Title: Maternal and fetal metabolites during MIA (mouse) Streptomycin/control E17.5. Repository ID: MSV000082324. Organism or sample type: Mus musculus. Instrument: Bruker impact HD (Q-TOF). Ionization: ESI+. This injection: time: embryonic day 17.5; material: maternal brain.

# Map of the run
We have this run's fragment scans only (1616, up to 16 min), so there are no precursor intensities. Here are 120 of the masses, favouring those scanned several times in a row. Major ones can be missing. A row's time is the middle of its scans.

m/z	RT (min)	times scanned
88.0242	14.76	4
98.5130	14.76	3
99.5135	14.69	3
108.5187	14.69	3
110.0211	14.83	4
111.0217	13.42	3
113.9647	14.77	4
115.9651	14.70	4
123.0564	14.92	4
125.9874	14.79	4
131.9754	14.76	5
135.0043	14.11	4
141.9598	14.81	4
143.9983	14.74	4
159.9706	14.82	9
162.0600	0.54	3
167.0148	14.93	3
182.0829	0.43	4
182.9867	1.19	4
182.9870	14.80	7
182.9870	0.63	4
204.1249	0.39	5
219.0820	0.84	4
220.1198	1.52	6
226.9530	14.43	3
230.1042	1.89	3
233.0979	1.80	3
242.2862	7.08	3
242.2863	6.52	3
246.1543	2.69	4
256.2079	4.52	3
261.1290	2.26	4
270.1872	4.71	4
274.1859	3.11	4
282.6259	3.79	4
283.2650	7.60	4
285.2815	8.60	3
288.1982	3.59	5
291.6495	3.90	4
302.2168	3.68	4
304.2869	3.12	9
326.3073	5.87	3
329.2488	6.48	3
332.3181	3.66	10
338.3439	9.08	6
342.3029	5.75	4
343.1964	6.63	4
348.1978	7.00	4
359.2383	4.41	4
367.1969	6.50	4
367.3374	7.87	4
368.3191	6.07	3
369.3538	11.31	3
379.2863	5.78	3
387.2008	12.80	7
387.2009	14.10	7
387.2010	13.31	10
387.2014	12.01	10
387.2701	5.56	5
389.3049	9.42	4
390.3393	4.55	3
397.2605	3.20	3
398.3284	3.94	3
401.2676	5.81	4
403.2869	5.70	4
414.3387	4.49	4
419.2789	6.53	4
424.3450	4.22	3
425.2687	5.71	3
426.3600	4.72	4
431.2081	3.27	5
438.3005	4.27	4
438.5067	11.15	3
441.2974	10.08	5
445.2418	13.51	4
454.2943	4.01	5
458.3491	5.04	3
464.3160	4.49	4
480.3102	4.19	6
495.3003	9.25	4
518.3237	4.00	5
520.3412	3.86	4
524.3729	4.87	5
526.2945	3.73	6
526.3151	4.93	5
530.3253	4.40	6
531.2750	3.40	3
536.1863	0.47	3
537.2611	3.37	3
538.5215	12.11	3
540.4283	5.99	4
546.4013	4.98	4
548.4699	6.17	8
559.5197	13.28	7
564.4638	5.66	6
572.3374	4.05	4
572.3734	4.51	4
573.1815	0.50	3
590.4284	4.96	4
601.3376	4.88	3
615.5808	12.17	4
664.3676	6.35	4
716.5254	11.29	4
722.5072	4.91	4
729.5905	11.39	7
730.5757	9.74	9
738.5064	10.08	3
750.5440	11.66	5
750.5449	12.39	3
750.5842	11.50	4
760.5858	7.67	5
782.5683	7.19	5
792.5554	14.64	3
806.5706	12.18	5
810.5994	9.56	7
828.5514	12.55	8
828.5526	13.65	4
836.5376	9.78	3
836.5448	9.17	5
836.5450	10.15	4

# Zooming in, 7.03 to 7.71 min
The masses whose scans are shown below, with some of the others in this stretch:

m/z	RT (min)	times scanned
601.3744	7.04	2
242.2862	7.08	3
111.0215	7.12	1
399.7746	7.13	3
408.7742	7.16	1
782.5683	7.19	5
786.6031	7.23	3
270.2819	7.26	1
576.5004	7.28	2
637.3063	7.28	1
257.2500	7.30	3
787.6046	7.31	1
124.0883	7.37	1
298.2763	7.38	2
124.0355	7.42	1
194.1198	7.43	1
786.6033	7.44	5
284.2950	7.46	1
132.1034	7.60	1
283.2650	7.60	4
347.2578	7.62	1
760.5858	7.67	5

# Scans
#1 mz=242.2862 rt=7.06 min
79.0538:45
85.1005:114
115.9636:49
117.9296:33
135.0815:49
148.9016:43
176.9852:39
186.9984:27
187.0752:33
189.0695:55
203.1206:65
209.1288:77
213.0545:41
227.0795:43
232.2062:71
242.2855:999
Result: Best ion formula, uncertain: C16H36N+. This scan alone may not settle the call.

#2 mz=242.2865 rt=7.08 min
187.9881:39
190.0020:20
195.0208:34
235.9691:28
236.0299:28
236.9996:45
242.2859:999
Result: Best ion formula, uncertain: C16H36N+. This scan alone may not settle the call.

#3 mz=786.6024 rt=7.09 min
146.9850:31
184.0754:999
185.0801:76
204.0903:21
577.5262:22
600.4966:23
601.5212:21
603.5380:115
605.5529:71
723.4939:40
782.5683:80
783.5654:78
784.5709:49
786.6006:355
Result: Best ion formula, uncertain: C44H85NO8P+. Confidence 0.89.
Fragment ions: 786.6006 C44H85NO8P+ precursor | 605.5529 C39H73O4+ (C5H12NO4P lost) | 603.5380 C39H71O4+ (C5H14NO4P lost) | 184.0754 C5H15NO4P+

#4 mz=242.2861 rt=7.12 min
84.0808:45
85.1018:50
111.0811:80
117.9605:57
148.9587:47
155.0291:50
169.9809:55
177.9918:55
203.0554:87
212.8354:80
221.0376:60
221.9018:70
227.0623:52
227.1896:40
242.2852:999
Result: Best ion formula, uncertain: C16H36N+. This scan alone may not settle the call.

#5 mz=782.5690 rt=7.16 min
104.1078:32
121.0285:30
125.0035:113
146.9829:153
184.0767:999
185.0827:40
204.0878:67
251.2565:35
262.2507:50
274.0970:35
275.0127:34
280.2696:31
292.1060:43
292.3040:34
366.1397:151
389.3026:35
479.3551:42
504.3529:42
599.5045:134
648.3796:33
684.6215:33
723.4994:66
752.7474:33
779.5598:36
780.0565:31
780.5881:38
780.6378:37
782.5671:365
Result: Ion formula C42H82NNaO8P+; adduct and structure open. Another ion of the same compound would help confirm this. Confidence 0.96.
Fragment ions: 782.5671 C42H82NNaO8P+ precursor | 723.4994 C39H73NaO8P+ (C3H9N lost) | 479.3551 C25H52O6P+ | 262.2507 C16H33NNa+ | 204.0878 C8H14NO5+ | 184.0767 C12H10NO+ | 146.9829 C2H5NaO4P+

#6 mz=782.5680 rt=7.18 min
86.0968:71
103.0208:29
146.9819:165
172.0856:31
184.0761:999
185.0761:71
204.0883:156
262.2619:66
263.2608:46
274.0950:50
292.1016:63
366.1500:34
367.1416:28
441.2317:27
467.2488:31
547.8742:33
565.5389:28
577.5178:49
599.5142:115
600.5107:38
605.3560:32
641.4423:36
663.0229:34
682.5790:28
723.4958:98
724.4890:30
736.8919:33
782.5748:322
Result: Best ion formula, uncertain: C42H82NNaO8P+. Confidence 0.66. Class: Glycerophospholipids.
Fragment ions: 782.5748 C42H82NNaO8P+ precursor | 723.4958 C39H73NaO8P+ (C3H9N lost) | 599.5142 C34H73NaO4P+ (C8H9NO4 lost) | 204.0883 C8H14NO5+ | 146.9819 C2H5NaO4P+ | 86.0968 C5H12N+

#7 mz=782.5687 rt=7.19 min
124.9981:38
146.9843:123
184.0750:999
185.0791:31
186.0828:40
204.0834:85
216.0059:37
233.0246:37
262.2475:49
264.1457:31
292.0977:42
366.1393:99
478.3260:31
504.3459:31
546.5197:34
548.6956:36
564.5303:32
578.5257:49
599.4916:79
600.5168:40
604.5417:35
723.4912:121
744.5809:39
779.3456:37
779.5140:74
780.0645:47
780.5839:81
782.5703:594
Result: Ion formula C42H82NNaO8P+; adduct and structure open. Another ion of the same compound would help confirm this. Confidence 0.98.
Fragment ions: 782.5703 C42H82NNaO8P+ precursor | 204.0834 C15H10N+

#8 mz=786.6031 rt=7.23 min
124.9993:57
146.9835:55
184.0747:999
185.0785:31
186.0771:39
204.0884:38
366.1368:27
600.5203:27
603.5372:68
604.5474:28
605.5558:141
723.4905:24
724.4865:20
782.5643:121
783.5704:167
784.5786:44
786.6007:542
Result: Ion formula C44H85NO8P+; adduct and structure open. This scan alone may not settle the call. Confidence 0.97.
Fragment ions: 786.6007 C44H85NO8P+ precursor | 605.5558 C39H73O4+ (C5H12NO4P lost) | 603.5372 C39H71O4+ (C5H14NO4P lost) | 184.0747 C5H15NO4P+

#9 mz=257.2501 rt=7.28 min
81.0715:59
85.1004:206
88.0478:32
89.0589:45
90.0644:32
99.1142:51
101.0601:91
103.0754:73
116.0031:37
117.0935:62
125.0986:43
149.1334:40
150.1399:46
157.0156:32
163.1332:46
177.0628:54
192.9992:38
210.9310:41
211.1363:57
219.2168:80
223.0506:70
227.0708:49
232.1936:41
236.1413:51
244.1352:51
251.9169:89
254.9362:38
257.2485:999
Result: Best ion formula, uncertain: C16H33O2+. This scan alone may not settle the call.

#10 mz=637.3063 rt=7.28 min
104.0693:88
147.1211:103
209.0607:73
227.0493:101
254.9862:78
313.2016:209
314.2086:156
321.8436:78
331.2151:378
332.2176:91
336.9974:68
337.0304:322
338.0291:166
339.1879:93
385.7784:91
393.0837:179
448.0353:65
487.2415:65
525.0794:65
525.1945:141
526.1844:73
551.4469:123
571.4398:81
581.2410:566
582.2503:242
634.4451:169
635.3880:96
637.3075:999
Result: Best ion formula, uncertain: C23H46N6NaO13+. This scan alone may not settle the call. Confidence 0.71.
Fragment ions: 637.3075 C23H46N6NaO13+ precursor | 581.2410 C19H38N6NaO13+ (C4H8 lost)
Possible structures for C23H46N6O13 [M+Na]+ (probability): Neomycin, NCC1OC(OC2C(CO)OC(OC3C(O)C(N)CC(N)C3OC3OC(CN)C(O)C(O)C3N)C2O)C(N)C(O)C1O: 0.18 | not listed: 0.82

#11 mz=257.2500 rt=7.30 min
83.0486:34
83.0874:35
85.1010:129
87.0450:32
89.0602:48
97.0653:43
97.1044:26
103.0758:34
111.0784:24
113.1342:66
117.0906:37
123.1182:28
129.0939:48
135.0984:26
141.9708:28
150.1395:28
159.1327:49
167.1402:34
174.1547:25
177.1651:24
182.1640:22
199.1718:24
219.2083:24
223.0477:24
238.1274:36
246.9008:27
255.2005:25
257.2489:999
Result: Best ion formula, uncertain: C16H33O2+.

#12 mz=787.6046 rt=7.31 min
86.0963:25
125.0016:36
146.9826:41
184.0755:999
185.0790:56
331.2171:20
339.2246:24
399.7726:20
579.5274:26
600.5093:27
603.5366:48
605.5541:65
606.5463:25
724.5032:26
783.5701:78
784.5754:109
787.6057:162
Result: Ion formula C44H85NO8P+; adduct and structure open. The selected precursor is its M+1 isotope peak. Confidence 0.94.

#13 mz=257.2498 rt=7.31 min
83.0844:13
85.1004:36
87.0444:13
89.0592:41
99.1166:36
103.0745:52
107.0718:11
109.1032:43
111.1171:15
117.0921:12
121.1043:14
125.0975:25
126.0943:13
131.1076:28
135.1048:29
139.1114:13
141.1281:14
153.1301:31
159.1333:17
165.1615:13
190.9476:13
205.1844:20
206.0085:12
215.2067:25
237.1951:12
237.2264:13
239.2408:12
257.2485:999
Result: Best ion formula, uncertain: C16H33O2+.

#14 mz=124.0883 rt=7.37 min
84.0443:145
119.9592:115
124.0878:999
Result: Best ion formula, uncertain: C6H10N3+. This scan alone may not settle the call.

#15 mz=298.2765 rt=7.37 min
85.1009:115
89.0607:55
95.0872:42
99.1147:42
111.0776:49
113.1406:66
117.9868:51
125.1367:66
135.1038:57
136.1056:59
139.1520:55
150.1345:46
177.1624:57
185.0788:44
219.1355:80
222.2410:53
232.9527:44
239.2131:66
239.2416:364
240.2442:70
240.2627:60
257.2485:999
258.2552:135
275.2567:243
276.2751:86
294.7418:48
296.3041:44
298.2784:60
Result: Best ion formula, uncertain: C18H36NO2+. Confidence 0.70.
Fragment ions: 298.2784 C18H36NO2+ precursor | 257.2485 C16H33O2+ (C2H3N lost) | 95.0872 C7H11+ | 85.1009 C6H13+

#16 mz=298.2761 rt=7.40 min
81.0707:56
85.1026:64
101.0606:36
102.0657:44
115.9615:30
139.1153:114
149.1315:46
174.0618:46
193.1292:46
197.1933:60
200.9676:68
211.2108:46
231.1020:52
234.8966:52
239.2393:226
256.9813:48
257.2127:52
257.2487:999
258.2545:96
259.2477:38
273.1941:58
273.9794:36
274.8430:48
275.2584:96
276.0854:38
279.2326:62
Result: Best ion formula, uncertain: C18H36NO2+. Confidence 0.80.
Fragment ions: 257.2487 C16H33O2+ (C2H3N lost) | 239.2393 C16H31O+ (C2H5NO lost) | 197.1933 C13H25O+ (C5H11NO lost) | 85.1026 C6H13+ | 81.0707 C6H9+

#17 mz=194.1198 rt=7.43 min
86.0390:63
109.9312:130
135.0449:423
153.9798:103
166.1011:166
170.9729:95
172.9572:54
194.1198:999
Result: Best ion formula, uncertain: C11H16NO2+. This scan alone may not settle the call. Confidence 0.73.
Fragment ions: 194.1198 C11H16NO2+ precursor | 135.0449 C8H7O2+ (C3H9N lost)

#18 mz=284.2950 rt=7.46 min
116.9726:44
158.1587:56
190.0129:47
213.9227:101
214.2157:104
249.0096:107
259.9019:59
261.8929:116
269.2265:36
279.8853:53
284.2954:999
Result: Best ion formula, uncertain: C18H38NO+. This scan alone may not settle the call.

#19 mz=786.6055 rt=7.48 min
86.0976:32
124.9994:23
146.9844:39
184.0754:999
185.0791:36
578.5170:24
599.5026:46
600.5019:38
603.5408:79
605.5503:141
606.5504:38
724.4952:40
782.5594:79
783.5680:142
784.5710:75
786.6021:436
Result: Ion formula C44H85NO8P+; adduct and structure open. Confidence 0.95. Class: Glycerophospholipids. This scan alone may not settle the call.
Fragment ions: 786.6021 C44H85NO8P+ precursor | 603.5408 C39H71O4+ (C5H14NO4P lost) | 184.0754 C5H15NO4P+

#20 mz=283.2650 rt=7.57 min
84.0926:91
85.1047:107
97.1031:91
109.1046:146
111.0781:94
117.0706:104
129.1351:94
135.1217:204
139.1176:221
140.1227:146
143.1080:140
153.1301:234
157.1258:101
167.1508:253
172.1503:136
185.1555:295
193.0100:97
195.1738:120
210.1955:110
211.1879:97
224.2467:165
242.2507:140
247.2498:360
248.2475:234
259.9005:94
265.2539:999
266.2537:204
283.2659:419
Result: Ion formula C18H35O2+; adduct and structure open.

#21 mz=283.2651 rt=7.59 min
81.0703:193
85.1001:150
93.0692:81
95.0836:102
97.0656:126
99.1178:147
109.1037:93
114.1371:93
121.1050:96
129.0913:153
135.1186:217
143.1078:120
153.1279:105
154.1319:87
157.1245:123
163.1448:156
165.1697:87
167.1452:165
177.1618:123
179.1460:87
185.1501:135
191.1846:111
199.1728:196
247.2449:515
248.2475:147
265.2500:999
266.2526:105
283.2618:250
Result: Ion formula C18H35O2+; adduct and structure open.

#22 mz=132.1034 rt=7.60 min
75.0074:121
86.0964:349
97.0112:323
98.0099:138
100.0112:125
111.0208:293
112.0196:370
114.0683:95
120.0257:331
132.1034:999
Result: Ion formula C6H14NO2+; adduct and structure open. Much of the strong signal is not assigned to this ion.

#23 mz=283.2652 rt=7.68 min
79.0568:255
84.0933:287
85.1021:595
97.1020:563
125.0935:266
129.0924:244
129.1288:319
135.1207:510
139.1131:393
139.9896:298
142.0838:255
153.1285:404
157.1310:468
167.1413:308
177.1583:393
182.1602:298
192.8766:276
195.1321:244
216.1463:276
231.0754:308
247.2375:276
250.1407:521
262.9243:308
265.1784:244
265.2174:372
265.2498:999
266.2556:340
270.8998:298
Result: Best ion formula, uncertain: C18H35O2+. Much of the strong signal is not assigned to this ion.

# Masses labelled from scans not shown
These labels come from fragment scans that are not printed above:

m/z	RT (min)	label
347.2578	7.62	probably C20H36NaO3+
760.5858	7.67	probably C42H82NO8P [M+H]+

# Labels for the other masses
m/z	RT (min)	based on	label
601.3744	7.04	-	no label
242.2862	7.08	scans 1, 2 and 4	tentatively C16H36N+
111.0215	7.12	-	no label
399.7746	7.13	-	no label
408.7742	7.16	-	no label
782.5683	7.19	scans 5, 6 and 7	probably C42H82NNaO8P+
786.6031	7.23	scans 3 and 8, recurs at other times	tentatively C44H85NO8P+ (perhaps background, or a peak's tail)
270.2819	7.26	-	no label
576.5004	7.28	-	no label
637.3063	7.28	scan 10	tentatively C23H46N6NaO13+
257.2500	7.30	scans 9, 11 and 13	tentatively C16H33O2+
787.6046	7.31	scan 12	perhaps an isotope peak of C44H85NO8P+
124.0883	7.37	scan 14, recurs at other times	tentatively C6H10N3+ (perhaps background, or a peak's tail)
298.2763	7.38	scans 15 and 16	tentatively C18H36NO2+
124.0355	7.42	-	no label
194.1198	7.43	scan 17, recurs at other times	tentatively C11H16NO2+ (perhaps background, or a peak's tail)
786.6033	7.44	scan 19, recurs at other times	probably C44H85NO8P+ (perhaps background, or a peak's tail)
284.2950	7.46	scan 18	tentatively C18H38NO+
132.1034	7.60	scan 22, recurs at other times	probably C6H14NO2+ (the spectrum may be mixed) (perhaps background, or a peak's tail)
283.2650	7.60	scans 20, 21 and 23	probably C18H35O2+